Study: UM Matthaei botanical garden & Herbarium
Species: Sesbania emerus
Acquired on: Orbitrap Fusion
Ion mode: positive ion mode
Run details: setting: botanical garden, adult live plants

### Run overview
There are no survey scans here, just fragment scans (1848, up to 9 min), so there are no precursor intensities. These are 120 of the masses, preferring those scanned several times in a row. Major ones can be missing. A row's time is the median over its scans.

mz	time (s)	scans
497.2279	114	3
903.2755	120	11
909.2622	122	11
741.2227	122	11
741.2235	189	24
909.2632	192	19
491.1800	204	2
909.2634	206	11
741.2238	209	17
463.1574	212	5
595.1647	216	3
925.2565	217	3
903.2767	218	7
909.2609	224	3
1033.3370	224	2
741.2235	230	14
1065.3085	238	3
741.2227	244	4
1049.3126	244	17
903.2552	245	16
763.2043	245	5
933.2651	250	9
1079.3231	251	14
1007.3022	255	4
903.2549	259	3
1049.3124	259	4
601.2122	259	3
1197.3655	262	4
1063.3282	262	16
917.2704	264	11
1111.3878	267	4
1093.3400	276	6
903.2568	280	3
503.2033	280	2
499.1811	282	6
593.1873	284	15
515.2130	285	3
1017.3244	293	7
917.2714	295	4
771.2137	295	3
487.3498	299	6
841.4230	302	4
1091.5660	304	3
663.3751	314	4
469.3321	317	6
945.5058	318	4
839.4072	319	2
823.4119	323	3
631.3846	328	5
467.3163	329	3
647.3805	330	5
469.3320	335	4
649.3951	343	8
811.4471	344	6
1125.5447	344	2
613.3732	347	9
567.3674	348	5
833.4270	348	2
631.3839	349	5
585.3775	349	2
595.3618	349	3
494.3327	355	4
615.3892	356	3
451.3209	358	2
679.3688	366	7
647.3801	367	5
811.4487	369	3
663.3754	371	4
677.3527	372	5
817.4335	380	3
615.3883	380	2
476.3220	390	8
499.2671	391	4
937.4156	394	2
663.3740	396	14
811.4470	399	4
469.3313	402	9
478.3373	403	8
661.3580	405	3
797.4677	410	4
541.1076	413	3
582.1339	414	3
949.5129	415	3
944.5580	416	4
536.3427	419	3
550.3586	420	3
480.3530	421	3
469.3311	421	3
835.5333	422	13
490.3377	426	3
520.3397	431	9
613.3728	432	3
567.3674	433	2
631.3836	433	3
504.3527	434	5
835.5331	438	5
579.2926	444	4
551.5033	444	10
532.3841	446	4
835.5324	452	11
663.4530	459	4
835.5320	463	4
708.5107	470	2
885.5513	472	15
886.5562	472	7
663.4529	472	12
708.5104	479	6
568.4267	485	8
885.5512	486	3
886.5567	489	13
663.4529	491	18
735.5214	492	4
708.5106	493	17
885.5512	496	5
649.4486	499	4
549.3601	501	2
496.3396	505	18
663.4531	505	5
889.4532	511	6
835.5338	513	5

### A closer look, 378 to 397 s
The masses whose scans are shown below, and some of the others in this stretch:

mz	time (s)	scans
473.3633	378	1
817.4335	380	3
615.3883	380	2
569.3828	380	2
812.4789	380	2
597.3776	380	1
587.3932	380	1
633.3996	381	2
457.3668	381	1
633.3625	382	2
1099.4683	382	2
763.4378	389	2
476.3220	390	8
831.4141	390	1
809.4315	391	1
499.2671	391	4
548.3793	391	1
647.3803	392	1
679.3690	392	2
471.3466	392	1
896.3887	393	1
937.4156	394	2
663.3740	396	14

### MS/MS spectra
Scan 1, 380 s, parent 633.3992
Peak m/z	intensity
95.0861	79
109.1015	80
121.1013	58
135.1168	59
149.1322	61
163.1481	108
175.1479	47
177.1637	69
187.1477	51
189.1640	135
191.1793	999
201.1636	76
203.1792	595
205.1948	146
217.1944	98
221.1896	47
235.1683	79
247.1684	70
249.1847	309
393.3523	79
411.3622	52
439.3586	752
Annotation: Likely Calenduloside E, CC1(C)CCC2(C(=O)O)CCC3(C)C(=CCC4C5(C)CCC(OC6OC(C(=O)O)C(O)C(O)C6O)C(C)(C)C5CCC43C)C2C1 or a close isomer (C36H56O9, [M+H]+). Class: Prenol lipids.
Peak assignments: 439.3586 = C30H47O2+ | 411.3622 = C29H47O+ | 393.3523 = C29H45+ | 249.1847 = C16H25O2+ | 247.1684 = C16H23O2+ | 235.1683 = C15H23O2+ | 221.1896 = C15H25O+ | 217.1944 = C16H25+ | 205.1948 = C15H25+ | 203.1792 = C15H23+ | 201.1636 = C15H21+ | 191.1793 = C14H23+ | 189.1640 = C14H21+ | 187.1477 = C14H19+ | 177.1637 = C13H21+ | 175.1479 = C13H19+ | 163.1481 = C12H19+ | 149.1322 = C11H17+ | 135.1168 = C10H15+ | 121.1013 = C9H13+ | 109.1015 = C8H13+ | 95.0861 = C7H11+

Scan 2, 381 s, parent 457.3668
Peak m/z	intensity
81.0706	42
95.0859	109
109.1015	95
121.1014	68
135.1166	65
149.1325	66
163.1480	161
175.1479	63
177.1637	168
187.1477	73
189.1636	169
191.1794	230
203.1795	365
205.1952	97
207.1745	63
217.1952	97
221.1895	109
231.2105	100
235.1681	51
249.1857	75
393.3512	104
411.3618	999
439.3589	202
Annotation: Likely formula C30H48O3 ([M+H]+, ion C30H49O3+). Class: Prenol lipids.
Peak assignments: 439.3589 = C30H47O2+ | 411.3618 = C29H47O+ | 393.3512 = C29H45+ | 249.1857 = C16H25O2+ | 231.2105 = C17H27+ | 221.1895 = C15H25O+ | 217.1952 = C16H25+ | 207.1745 = C14H23O+ | 205.1952 = C15H25+ | 203.1795 = C15H23+ | 191.1794 = C14H23+ | 189.1636 = C14H21+ | 187.1477 = C14H19+ | 177.1637 = C13H21+ | 175.1479 = C13H19+ | 163.1480 = C12H19+ | 149.1325 = C11H17+ | 135.1166 = C10H15+ | 121.1014 = C9H13+ | 109.1015 = C8H13+ | 95.0859 = C7H11+ | 81.0706 = C6H9+

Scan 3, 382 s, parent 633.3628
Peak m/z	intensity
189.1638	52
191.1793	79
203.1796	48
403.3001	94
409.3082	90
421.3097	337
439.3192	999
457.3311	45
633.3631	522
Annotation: Ion formula C35H53O10+; adduct and structure open.
Peak assignments: 633.3631 = C35H53O10+ (precursor) | 457.3311 = C29H45O4+ | 439.3192 = C29H43O3+ | 421.3097 = C29H41O2+ | 403.3001 = C29H39O+ | 203.1796 = C15H23+ | 191.1793 = C14H23+ | 189.1638 = C14H21+

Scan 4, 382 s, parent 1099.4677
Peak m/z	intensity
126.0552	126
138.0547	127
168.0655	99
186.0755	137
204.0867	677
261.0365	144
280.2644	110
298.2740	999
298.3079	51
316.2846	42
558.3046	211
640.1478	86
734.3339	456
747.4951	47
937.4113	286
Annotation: Ion formula probably C54H76NaO22+. Another ion of the same compound would help confirm this. Some main peaks are unassigned, so the spectrum may be mixed.

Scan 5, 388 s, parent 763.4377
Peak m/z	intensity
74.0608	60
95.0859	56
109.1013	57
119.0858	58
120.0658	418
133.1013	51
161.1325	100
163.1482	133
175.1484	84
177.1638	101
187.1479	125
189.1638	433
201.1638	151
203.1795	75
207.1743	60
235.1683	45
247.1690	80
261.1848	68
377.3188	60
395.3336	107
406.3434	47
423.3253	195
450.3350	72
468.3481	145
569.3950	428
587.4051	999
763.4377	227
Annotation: Mass differences fit C6H8O6 to 587.4051. Low-mass fragments fit 163.1482 C12H19+, 161.1325 C12H17+, 133.1013 C10H13+, 120.0658 C4H10NO3+, 119.0858 C9H11+, 109.1013 C8H13+, 95.0859 C7H11+.

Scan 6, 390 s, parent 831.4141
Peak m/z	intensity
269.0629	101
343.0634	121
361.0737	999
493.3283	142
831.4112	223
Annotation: Likely formula C42H64O15 ([M+Na]+, ion C42H64NaO15+).
Peak assignments: 831.4112 = C42H64NaO15+ (precursor) | 493.3283 = C30H46NaO4+ | 361.0737 = C12H18NaO11+ | 343.0634 = C12H16NaO10+ | 269.0629 = C10H14NaO7+

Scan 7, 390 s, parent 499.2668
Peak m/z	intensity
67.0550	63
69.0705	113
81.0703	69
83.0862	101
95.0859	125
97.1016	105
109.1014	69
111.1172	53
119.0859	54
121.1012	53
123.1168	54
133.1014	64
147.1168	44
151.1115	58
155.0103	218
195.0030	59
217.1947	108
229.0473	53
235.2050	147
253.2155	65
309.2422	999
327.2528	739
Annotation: Tentatively the lipid LPG 16:1;O (C22H43O10P, [M+H]+).
Peak assignments: 327.2528 = C19H35O4+ | 309.2422 = C19H33O3+ | 253.2155 = C16H29O2+ | 235.2050 = C16H27O+ | 229.0473 = C6H14O7P+ | 217.1947 = C16H25+ | 155.0103 = C3H8O5P+ | 151.1115 = C10H15O+ | 147.1168 = C11H15+ | 133.1014 = C10H13+ | 123.1168 = C9H15+ | 121.1012 = C9H13+ | 119.0859 = C9H11+ | 111.1172 = C8H15+ | 109.1014 = C8H13+ | 97.1016 = C7H13+ | 95.0859 = C7H11+ | 83.0862 = C6H11+ | 81.0703 = C6H9+ | 69.0705 = C5H9+ | 67.0550 = C5H7+

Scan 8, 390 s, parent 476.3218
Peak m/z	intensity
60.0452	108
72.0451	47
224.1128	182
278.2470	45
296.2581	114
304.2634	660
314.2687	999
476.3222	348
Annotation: Mass differences fit C6H10O5 to 314.2687, C6H12O6 to 296.2581. Formula candidates: C24H46NO8+, score 0.86. The first would be C24H45NO8 as [M+H]+. Under C24H46NO8+: assigned ions: 314.2687 C18H36NO3+, 296.2581 C18H34NO2+, 278.2470 C18H32NO+, 224.1128 C8H18NO6+, 72.0451 C3H6NO+, 60.0452 C2H6NO+.

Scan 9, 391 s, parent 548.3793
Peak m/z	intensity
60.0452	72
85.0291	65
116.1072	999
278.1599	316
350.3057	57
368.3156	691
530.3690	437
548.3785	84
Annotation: Likely formula C28H53NO9 ([M+H]+, ion C28H54NO9+).
Peak assignments: 548.3785 = C28H54NO9+ (precursor) | 530.3690 = C28H52NO8+ | 368.3156 = C22H42NO3+ | 350.3057 = C22H40NO2+ | 278.1599 = C12H24NO6+ | 116.1072 = C6H14NO+ | 85.0291 = C4H5O2+ | 60.0452 = C2H6NO+

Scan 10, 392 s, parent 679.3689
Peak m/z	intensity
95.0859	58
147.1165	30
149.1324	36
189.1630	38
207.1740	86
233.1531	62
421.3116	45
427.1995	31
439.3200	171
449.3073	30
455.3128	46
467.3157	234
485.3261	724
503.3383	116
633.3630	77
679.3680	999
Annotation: Likely formula C36H54O12 ([M+H]+, ion C36H55O12+).
Peak assignments: 679.3680 = C36H55O12+ (precursor) | 633.3630 = C35H53O10+ | 503.3383 = C30H47O6+ | 485.3261 = C30H45O5+ | 467.3157 = C30H43O4+ | 439.3200 = C29H43O3+ | 421.3116 = C29H41O2+ | 233.1531 = C15H21O2+ | 207.1740 = C14H23O+ | 189.1630 = C14H21+ | 149.1324 = C11H17+ | 147.1165 = C11H15+ | 95.0859 = C7H11+

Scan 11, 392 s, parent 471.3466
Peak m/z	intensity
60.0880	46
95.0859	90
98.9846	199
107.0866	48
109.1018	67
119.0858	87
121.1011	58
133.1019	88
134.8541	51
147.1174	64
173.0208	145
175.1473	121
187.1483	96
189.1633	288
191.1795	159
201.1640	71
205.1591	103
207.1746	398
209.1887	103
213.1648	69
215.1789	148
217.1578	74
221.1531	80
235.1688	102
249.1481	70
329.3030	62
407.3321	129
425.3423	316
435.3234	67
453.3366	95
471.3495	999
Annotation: Ion formula C30H47O4+; adduct and structure open. Class: Prenol lipids.
Peak assignments: 471.3495 = C30H47O4+ (precursor) | 453.3366 = C30H45O3+ | 425.3423 = C29H45O2+ | 407.3321 = C29H43O+ | 249.1481 = C15H21O3+ | 235.1688 = C15H23O2+ | 221.1531 = C14H21O2+ | 217.1578 = C15H21O+ | 215.1789 = C16H23+ | 213.1648 = C16H21+ | 207.1746 = C14H23O+ | 205.1591 = C14H21O+ | 201.1640 = C15H21+ | 191.1795 = C14H23+ | 189.1633 = C14H21+ | 187.1483 = C14H19+ | 175.1473 = C13H19+ | 147.1174 = C11H15+ | 133.1019 = C10H13+ | 121.1011 = C9H13+ | 119.0858 = C9H11+ | 109.1018 = C8H13+ | 95.0859 = C7H11+

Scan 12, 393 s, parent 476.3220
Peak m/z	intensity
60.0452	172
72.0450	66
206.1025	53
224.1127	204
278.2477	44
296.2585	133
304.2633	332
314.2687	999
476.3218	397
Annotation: Mass differences fit C6H10O5 to 314.2687, C6H12O6 to 296.2585. Formula candidates: C24H46NO8+, score 0.86. The first would be C24H45NO8 as [M+H]+. Under C24H46NO8+: assigned product ions: 314.2687 C18H36NO3+, 296.2585 C18H34NO2+, 278.2477 C18H32NO+, 224.1127 C8H18NO6+, 206.1025 C8H16NO5+, 72.0450 C3H6NO+, 60.0452 C2H6NO+.

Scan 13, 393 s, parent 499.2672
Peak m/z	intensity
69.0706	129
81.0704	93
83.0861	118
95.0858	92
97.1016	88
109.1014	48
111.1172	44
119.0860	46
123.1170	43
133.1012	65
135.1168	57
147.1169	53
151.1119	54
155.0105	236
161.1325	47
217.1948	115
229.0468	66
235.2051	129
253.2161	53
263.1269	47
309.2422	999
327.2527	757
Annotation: Tentatively the lipid LPG 16:1;O (C22H43O10P, [M+H]+).
Peak assignments: 327.2527 = C19H35O4+ | 309.2422 = C19H33O3+ | 263.1269 = C15H19O4+ | 253.2161 = C16H29O2+ | 235.2051 = C16H27O+ | 229.0468 = C6H14O7P+ | 217.1948 = C16H25+ | 161.1325 = C12H17+ | 155.0105 = C3H8O5P+ | 151.1119 = C10H15O+ | 147.1169 = C11H15+ | 135.1168 = C10H15+ | 133.1012 = C10H13+ | 123.1170 = C9H15+ | 119.0860 = C9H11+ | 111.1172 = C8H15+ | 109.1014 = C8H13+ | 97.1016 = C7H13+ | 95.0858 = C7H11+ | 83.0861 = C6H11+ | 81.0704 = C6H9+ | 69.0706 = C5H9+

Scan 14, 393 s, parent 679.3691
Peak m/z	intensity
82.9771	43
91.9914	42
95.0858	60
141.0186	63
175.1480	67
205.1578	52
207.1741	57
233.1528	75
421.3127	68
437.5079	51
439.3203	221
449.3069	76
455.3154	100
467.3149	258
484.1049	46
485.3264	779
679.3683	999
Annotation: Likely formula C36H54O12 ([M+H]+, ion C36H55O12+).
Peak assignments: 679.3683 = C36H55O12+ (precursor) | 485.3264 = C30H45O5+ | 467.3149 = C30H43O4+ | 455.3154 = C29H43O4+ | 449.3069 = C30H41O3+ | 439.3203 = C29H43O3+ | 233.1528 = C15H21O2+ | 207.1741 = C14H23O+ | 205.1578 = C14H21O+ | 175.1480 = C13H19+ | 141.0186 = C6H5O4+ | 95.0858 = C7H11+

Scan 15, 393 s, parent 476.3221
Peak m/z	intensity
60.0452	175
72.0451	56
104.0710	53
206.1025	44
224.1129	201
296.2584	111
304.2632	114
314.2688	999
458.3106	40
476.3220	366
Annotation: Mass differences fit C6H10O5 to 314.2688, C6H12O6 to 296.2584. Formula candidates: C24H46NO8+, score 0.89. The first would be C24H45NO8 as [M+H]+. Under C24H46NO8+: assigned ions: 458.3106 C24H44NO7+, 314.2688 C18H36NO3+, 296.2584 C18H34NO2+, 224.1129 C8H18NO6+, 206.1025 C8H16NO5+, 104.0710 C4H10NO2+, 72.0451 C3H6NO+, 60.0452 C2H6NO+.

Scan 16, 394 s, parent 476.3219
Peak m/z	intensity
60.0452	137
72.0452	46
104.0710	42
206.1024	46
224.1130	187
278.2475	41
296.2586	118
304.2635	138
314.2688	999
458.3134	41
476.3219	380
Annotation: Mass differences fit C6H10O5 to 314.2688, C6H12O6 to 296.2586. Formula candidates: C24H46NO8+, score 0.86. The first would be C24H45NO8 as [M+H]+. Under C24H46NO8+: assigned ions: 314.2688 C18H36NO3+, 296.2586 C18H34NO2+, 278.2475 C18H32NO+, 224.1130 C8H18NO6+, 206.1024 C8H16NO5+, 104.0710 C4H10NO2+, 72.0452 C3H6NO+, 60.0452 C2H6NO+.

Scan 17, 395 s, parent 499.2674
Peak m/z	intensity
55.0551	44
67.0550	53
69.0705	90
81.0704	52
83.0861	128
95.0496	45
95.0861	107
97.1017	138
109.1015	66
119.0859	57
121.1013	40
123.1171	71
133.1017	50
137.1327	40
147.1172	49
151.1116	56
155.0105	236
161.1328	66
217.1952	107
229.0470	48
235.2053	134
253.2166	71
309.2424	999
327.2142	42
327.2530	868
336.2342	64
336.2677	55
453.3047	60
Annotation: Tentatively the lipid LPG 16:1;O (C22H43O10P, [M+H]+).
Peak assignments: 327.2530 = C19H35O4+ | 309.2424 = C19H33O3+ | 253.2166 = C16H29O2+ | 235.2053 = C16H27O+ | 229.0470 = C6H14O7P+ | 217.1952 = C16H25+ | 161.1328 = C12H17+ | 155.0105 = C3H8O5P+ | 151.1116 = C10H15O+ | 147.1172 = C11H15+ | 137.1327 = C10H17+ | 133.1017 = C10H13+ | 123.1171 = C9H15+ | 121.1013 = C9H13+ | 119.0859 = C9H11+ | 109.1015 = C8H13+ | 97.1017 = C7H13+ | 95.0861 = C7H11+ | 95.0496 = C6H7O+ | 83.0861 = C6H11+ | 81.0704 = C6H9+ | 69.0705 = C5H9+ | 67.0550 = C5H7+ | 55.0551 = C4H7+

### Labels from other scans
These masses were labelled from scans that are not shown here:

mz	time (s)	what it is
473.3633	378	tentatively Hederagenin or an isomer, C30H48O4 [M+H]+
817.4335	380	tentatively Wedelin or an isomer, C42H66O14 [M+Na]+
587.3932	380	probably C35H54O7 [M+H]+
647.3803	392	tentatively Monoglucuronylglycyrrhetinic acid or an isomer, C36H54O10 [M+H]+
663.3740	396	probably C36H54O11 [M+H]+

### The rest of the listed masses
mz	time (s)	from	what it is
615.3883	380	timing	probably [M+H-H2O]+ of the molecule that gives 633.3996 (likely Calenduloside E or an isomer)
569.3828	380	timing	probably [M+H-H2O]+ of the molecule that gives 587.3932 (C35H54O7)
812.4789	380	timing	probably [M+NH4]+ of the molecule that gives 817.4335 (tentatively Wedelin or an isomer)
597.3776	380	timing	probably [M+H-2H2O]+ of the molecule that gives 633.3996 (likely Calenduloside E or an isomer)
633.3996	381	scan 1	likely Calenduloside E or an isomer, C36H56O9 [M+H]+
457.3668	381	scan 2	probably C30H48O3 [M+H]+
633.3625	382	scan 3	C35H53O10+
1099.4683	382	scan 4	tentatively C54H76NaO22+ (the spectrum may be mixed)
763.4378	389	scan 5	unassigned
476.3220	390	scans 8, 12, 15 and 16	unassigned
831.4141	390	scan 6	probably C42H64O15 [M+Na]+
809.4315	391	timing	probably [M+H]+ of the molecule that gives 831.4141 (C42H64O15)
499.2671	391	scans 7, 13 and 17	tentatively LPG 16:1;O, C22H43O10P [M+H]+
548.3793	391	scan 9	probably C28H53NO9 [M+H]+
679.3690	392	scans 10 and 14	probably C36H54O12 [M+H]+
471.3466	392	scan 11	C30H47O4+
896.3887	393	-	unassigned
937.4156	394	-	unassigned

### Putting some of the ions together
- At 380 s, 2 masses probably come from one molecule, tentatively Wedelin or an isomer (C42H66O14): 817.4335 [M+Na]+ and 812.4789 [M+NH4]+.
- At 380 s, 2 masses probably come from one molecule, C35H54O7: 587.3932 [M+H]+ and 569.3828 [M+H-H2O]+.
- At 381 s, 3 masses probably come from one molecule, likely Calenduloside E or an isomer (C36H56O9): 633.3996 [M+H]+, 615.3883 [M+H-H2O]+ and 597.3776 [M+H-2H2O]+.
- At 390 s, 2 masses probably come from one molecule, C42H64O15: 831.4141 [M+Na]+ and 809.4315 [M+H]+.